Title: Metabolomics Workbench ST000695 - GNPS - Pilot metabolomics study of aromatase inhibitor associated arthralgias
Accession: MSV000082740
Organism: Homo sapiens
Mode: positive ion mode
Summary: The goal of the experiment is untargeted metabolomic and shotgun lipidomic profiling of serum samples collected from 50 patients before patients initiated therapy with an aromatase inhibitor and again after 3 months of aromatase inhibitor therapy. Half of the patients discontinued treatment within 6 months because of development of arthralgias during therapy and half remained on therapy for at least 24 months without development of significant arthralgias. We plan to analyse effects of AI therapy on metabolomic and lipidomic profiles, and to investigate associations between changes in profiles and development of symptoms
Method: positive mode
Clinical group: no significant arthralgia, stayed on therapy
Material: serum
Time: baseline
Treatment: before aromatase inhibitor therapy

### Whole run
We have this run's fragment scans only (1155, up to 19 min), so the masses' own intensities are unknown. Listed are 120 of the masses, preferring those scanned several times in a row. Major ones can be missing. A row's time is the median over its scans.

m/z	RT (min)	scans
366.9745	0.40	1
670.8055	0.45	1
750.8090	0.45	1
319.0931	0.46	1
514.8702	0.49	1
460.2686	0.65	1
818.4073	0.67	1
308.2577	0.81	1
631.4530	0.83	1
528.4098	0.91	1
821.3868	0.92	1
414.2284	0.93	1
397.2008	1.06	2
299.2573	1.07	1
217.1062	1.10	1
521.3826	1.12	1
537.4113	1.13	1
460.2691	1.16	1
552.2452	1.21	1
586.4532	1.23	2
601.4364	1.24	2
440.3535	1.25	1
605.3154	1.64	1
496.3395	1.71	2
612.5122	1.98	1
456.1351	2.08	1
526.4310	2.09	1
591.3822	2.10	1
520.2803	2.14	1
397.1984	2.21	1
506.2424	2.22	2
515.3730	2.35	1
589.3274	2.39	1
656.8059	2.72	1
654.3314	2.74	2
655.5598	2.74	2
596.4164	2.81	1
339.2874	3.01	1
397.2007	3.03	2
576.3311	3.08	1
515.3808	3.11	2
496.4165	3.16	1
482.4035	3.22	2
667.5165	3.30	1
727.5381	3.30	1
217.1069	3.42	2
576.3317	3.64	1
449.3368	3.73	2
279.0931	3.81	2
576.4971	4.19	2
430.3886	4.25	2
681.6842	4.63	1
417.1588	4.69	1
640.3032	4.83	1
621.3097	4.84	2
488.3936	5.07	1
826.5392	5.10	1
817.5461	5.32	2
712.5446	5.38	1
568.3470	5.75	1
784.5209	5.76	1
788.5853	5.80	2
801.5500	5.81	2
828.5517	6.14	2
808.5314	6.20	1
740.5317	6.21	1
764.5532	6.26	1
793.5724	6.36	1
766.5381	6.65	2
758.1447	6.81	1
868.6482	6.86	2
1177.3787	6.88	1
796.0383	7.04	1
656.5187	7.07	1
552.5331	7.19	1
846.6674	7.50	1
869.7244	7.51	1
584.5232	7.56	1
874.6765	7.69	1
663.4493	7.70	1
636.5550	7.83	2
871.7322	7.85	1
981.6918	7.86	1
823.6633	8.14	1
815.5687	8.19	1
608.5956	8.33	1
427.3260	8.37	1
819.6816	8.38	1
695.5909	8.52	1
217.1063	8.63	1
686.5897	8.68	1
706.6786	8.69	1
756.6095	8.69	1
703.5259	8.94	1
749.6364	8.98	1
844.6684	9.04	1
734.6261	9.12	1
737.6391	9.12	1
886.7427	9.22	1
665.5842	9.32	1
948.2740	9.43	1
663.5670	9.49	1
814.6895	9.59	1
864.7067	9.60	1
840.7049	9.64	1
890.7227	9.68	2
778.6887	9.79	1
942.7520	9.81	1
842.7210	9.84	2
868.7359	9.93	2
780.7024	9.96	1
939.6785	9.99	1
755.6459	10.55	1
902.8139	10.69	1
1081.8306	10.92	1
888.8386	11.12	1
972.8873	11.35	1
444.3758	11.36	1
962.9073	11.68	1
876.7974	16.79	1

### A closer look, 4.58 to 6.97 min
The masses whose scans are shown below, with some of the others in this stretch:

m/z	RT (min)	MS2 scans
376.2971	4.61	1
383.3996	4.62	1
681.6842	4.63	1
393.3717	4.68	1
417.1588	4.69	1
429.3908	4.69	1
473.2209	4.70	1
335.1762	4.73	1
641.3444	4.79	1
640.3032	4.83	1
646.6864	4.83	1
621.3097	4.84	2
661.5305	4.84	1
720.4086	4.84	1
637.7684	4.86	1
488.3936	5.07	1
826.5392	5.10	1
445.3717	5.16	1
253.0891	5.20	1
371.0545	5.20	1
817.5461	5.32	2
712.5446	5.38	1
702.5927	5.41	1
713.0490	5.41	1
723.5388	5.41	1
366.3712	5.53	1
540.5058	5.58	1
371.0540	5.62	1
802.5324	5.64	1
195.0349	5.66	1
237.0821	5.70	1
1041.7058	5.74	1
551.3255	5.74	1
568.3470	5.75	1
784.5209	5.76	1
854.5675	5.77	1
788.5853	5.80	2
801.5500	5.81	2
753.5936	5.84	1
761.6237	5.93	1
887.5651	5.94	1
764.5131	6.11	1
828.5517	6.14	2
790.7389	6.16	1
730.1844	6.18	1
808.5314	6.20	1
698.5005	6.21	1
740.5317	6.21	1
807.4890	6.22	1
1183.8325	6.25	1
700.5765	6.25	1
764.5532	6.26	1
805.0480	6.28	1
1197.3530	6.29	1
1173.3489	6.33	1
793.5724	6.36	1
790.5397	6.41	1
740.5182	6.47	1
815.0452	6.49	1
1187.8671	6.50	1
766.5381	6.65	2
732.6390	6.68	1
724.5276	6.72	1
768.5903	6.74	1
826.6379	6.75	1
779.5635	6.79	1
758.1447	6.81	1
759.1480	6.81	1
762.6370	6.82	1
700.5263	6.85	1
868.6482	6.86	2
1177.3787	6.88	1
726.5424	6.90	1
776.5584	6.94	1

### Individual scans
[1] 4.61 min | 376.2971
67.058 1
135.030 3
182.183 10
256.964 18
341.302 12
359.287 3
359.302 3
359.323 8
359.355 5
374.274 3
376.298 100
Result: Composition C22H43KNO+; not identified further. Another ion of the same compound would help confirm this.

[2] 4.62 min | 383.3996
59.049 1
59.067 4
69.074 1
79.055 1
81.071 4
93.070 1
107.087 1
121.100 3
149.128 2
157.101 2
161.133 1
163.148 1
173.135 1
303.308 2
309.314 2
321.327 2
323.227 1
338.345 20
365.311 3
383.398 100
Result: Losses from the precursor: C2H7N to 338.345. By mass alone: 163.148 C12H19+, 161.133 C12H17+, 157.101 C12H13+, 149.128 C6H17N2O2+.

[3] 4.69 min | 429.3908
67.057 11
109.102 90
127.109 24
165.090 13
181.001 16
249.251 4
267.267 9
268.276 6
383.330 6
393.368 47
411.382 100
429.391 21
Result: Losses from the precursor: H2O to 411.382. By mass alone: 109.102 C8H13+.

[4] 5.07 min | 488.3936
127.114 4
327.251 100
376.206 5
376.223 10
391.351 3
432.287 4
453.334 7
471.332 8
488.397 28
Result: Ranked ion formulas (unconfirmed): C27H54NO6+, score 0.11.

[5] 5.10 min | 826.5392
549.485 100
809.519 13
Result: Losses from the precursor: NH3 to 809.519. Assigned product ions: 809.519 C41H78O13P+, 549.485 C35H65O4+. Likely formula C41H77O13P ([M+NH4]+, ion C41H81NO13P+). Confidence 0.82.

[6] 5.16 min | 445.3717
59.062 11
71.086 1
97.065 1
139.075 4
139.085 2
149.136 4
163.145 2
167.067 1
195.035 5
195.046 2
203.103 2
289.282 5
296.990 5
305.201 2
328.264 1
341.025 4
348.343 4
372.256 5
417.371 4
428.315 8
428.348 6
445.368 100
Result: Losses from the precursor: NH3 to 428.348. By mass alone: 71.086 C5H11+.

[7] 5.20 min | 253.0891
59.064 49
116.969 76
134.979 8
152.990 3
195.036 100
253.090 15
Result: Composition C9H17O8+; not identified further. Possibly formed in the source. Some main peaks are unassigned, so the spectrum may be mixed.

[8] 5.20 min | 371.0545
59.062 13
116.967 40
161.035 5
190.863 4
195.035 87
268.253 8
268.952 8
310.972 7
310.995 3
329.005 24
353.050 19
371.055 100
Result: Reads as metal adduct ion. This scan alone may not settle the call. Confidence 0.70.

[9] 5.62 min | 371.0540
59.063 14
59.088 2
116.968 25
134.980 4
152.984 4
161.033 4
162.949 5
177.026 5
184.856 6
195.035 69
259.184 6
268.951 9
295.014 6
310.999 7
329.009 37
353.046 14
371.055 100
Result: Reads as metal adduct ion. Confidence 0.78.

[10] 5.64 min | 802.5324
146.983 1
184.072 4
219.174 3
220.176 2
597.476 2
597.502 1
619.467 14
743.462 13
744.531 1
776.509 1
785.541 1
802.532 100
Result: Losses from the precursor: C3H9N to 743.462. Assigned ions: 743.462 C41H69NaO8P+, 219.174 C15H23O+, 146.983 C2H5NaO4P+. Probably PC 36:5, C44H78NO8P, as [M+Na]+. Confidence 0.83.

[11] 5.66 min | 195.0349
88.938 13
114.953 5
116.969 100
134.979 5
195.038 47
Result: Reads as inorganic or metal-containing ion. Confidence 0.80.

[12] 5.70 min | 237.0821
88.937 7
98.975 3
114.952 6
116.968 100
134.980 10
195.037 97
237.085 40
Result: Reads as inorganic or metal-containing ion. Confidence 0.93.

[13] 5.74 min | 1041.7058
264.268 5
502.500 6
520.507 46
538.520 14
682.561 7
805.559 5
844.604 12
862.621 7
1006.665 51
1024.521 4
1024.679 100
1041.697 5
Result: Losses from the precursor: NH3 to 1024.679. Assigned ions: 1024.679 C52H98NO18+, 1006.665 C52H96NO17+, 862.621 C46H88NO13+, 844.604 C42H86NO15+, 682.561 C40H76NO7+, 502.500 C34H64NO+. Likely formula C52H97NO18 ([M+NH4]+, ion C52H101N2O18+). Confidence 0.98. Likely class: Sphingolipids.

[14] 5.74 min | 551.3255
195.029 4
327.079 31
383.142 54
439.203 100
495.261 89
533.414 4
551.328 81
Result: Fragment formulas: 439.203 C26H32O4P+, 383.142 C22H24O4P+. [M+H]+ of C34H47O4P; best candidate, uncertain: bis(2,4-ditert-butylphenyl) phenyl phosphate, CC(C)(C)c1ccc(OP(=O)(Oc2ccccc2)Oc2ccc(C(C)(C)C)cc2C(C)(C)C)c(C(C)(C)C)c1. Confidence 0.55. Likely class: Organic phosphoric acids and derivatives.
Possible structures for C34H47O4P [M+H]+ (probability):
  bis(2,4-ditert-butylphenyl) phenyl phosphate, CC(C)(C)c1ccc(OP(=O)(Oc2ccccc2)Oc2ccc(C(C)(C)C)cc2C(C)(C)C)c(C(C)(C)C)c1: 0.55
  other: 0.45

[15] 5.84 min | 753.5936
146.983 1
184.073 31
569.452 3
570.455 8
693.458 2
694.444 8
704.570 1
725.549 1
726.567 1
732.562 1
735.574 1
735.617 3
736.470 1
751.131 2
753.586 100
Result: Likely formula C43H81N2O6P ([M+H]+, ion C43H82N2O6P+). Confidence 0.79.

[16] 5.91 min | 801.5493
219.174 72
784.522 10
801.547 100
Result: Assigned ions: 784.522 C48H70N3O6+, 219.174 C15H23O+. [M+NH4]+ of C48H69N3O6; best candidate, uncertain: Irganox 3114, CC(C)(C)c1cc(Cn2c(=O)n(Cc3cc(C(C)(C)C)c(O)c(C(C)(C)C)c3)c(=O)n(Cc3cc(C(C)(C)C)c(O)c(C(C)(C)C)c3)c2=O)cc(C(C)(C)C)c1O. Confidence 0.64.
Possible structures for C48H69N3O6 [M+NH4]+ (probability):
  Irganox 3114, CC(C)(C)c1cc(Cn2c(=O)n(Cc3cc(C(C)(C)C)c(O)c(C(C)(C)C)c3)c(=O)n(Cc3cc(C(C)(C)C)c(O)c(C(C)(C)C)c3)c2=O)cc(C(C)(C)C)c1O: 0.64
  other: 0.36

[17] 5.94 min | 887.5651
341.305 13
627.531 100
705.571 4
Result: Ion formula probably C47H84O13P+. Another ion of the same compound would help confirm this. Confidence 0.53.

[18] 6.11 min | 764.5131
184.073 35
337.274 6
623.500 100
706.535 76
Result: Losses from the precursor: C2H8NO4P to 623.500. Assigned product ions: 337.274 C21H37O3+, 184.073 C5H15NO4P+. Composition C43H75NO8P+; not identified further.

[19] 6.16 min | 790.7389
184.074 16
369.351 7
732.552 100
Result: Ion formula probably C54H96NO2+. Some main peaks are unassigned, so the spectrum may be mixed.

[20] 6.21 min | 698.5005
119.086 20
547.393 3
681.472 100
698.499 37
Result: Assigned product ions: 681.472 C42H65O7+, 119.086 C9H11+. Ion formula probably C42H68NO7+. Confidence 0.58.
Possible structures for C42H64O7 [M+NH4]+ (probability):
  CCCCCCCCCCCCCCCCCC(=O)OCC(O)C1OC(c2ccc(C)c(C)c2)OC2COC(c3ccc(C)c(C)c3)OC21: 0.14
  other: 0.86

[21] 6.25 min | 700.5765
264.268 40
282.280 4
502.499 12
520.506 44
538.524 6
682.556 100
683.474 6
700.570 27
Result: Assigned product ions: 520.506 C34H66NO2+, 502.499 C34H64NO+, 264.268 C18H34N+. Tentatively the lipid HexCer 34:1;O2 (C40H77NO8, [M+H]+).

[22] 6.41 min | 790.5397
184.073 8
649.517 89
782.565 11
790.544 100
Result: Ion formula probably C45H77NO8P+.

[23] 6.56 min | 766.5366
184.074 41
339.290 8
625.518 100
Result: Losses from the precursor: C2H8NO4P to 625.518. Assigned product ions: 339.290 C21H39O3+, 184.074 C5H15NO4P+. Composition C43H77NO8P+; not identified further.

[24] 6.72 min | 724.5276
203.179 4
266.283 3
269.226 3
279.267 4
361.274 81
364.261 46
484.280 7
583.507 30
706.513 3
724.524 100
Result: Fragments: 583.507 C39H67O3+, 364.261 C18H39NO4P+, 361.274 C23H37O3+. Tentatively the lipid PE O-36:5 (C41H74NO7P, [M+H]+). Confidence 0.59.

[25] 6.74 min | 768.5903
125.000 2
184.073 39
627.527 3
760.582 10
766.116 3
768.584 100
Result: Assigned ions: 184.073 C5H15NO4P+, 125.000 C2H6O4P+. ether phosphatidylcholine; PC O-36:4; C44H82NO7P; [M+H]+. Only the total of carbons and double bonds is known.

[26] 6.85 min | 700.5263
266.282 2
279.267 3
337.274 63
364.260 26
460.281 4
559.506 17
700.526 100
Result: Fragment formulas: 364.260 C18H39NO4P+, 337.274 C21H37O3+. Tentatively the lipid PE O-34:3 (C39H74NO7P, [M+H]+). Confidence 0.58.

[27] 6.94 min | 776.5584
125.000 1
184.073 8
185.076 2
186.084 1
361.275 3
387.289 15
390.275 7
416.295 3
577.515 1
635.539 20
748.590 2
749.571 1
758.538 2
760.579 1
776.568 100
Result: Losses from the precursor: C2H8NO4P to 635.539. Peaks explained: 390.275 C20H41NO4P+, 387.289 C25H39O3+, 184.073 C5H15NO4P+. Composition C45H79NO7P+; not identified further. Confidence 0.99. Likely class: Glycerophospholipids.

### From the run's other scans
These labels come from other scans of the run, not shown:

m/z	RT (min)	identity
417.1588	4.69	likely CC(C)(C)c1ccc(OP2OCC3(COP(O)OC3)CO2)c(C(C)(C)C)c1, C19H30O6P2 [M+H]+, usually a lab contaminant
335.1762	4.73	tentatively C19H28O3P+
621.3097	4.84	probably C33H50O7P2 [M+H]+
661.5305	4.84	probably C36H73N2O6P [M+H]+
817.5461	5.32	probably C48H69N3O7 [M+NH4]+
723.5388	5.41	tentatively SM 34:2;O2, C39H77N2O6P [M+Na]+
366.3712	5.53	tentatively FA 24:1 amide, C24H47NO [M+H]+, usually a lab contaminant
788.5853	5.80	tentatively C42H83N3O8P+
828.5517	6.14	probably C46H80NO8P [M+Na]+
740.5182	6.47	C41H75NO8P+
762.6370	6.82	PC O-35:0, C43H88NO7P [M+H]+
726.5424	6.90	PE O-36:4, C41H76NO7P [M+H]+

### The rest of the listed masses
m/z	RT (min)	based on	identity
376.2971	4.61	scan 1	probably C22H43KNO+
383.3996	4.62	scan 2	unassigned
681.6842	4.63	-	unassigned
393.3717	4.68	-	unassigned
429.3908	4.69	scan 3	unassigned
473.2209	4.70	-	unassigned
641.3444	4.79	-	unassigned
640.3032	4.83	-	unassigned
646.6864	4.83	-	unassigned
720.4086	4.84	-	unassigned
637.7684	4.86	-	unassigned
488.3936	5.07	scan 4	unassigned
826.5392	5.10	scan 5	probably C41H77O13P [M+NH4]+
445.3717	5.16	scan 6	unassigned
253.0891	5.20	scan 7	probably C9H17O8+ (the spectrum may be mixed)
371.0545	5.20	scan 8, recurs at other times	probably a metal adduct ion (perhaps background, or a peak's tail)
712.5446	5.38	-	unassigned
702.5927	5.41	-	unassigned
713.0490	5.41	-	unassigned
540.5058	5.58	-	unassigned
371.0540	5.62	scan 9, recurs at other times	probably a metal adduct ion (perhaps background, or a peak's tail)
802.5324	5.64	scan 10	likely PC 36:5, C44H78NO8P [M+Na]+
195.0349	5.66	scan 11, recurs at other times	probably an inorganic or metal-containing ion (perhaps background, or a peak's tail)
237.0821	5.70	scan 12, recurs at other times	probably an inorganic or metal-containing ion (perhaps background, or a peak's tail)
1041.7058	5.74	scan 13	probably C52H97NO18 [M+NH4]+
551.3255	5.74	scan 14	tentatively bis(2,4-ditert-butylphenyl) phenyl phosphate, C34H47O4P [M+H]+, usually a lab contaminant
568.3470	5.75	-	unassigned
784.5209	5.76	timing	probably [M+H]+ of the molecule that gives 801.5500 (tentatively Irganox 3114), usually a lab contaminant
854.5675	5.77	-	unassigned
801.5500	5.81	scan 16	tentatively Irganox 3114, C48H69N3O6 [M+NH4]+, usually a lab contaminant
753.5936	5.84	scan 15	probably C43H81N2O6P [M+H]+
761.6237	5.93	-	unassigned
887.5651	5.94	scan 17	tentatively C47H84O13P+
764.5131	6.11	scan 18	probably C43H75NO8P+
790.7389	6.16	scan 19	tentatively C54H96NO2+ (the spectrum may be mixed)
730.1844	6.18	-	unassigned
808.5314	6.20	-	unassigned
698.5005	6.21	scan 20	tentatively C42H68NO7+
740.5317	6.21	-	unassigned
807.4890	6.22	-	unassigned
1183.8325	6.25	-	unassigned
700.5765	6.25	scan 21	tentatively HexCer 34:1;O2, C40H77NO8 [M+H]+
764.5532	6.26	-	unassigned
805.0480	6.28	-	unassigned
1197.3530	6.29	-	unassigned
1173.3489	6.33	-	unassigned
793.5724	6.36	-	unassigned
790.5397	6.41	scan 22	tentatively C45H77NO8P+
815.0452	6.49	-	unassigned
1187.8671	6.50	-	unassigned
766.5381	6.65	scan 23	probably C43H77NO8P+
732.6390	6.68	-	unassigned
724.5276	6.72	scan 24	tentatively PE O-36:5, C41H74NO7P [M+H]+
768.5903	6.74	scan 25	PC O-36:4, C44H82NO7P [M+H]+
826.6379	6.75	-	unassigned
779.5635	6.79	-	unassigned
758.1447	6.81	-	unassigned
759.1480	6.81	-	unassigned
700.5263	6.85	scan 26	tentatively PE O-34:3, C39H74NO7P [M+H]+
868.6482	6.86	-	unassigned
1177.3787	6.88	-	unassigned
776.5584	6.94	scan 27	C45H79NO7P+

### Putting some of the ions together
- At 5.81 min, 2 masses probably come from one molecule, tentatively Irganox 3114 (C48H69N3O6), usually a lab contaminant: 801.5500 [M+NH4]+ and 784.5209 [M+H]+.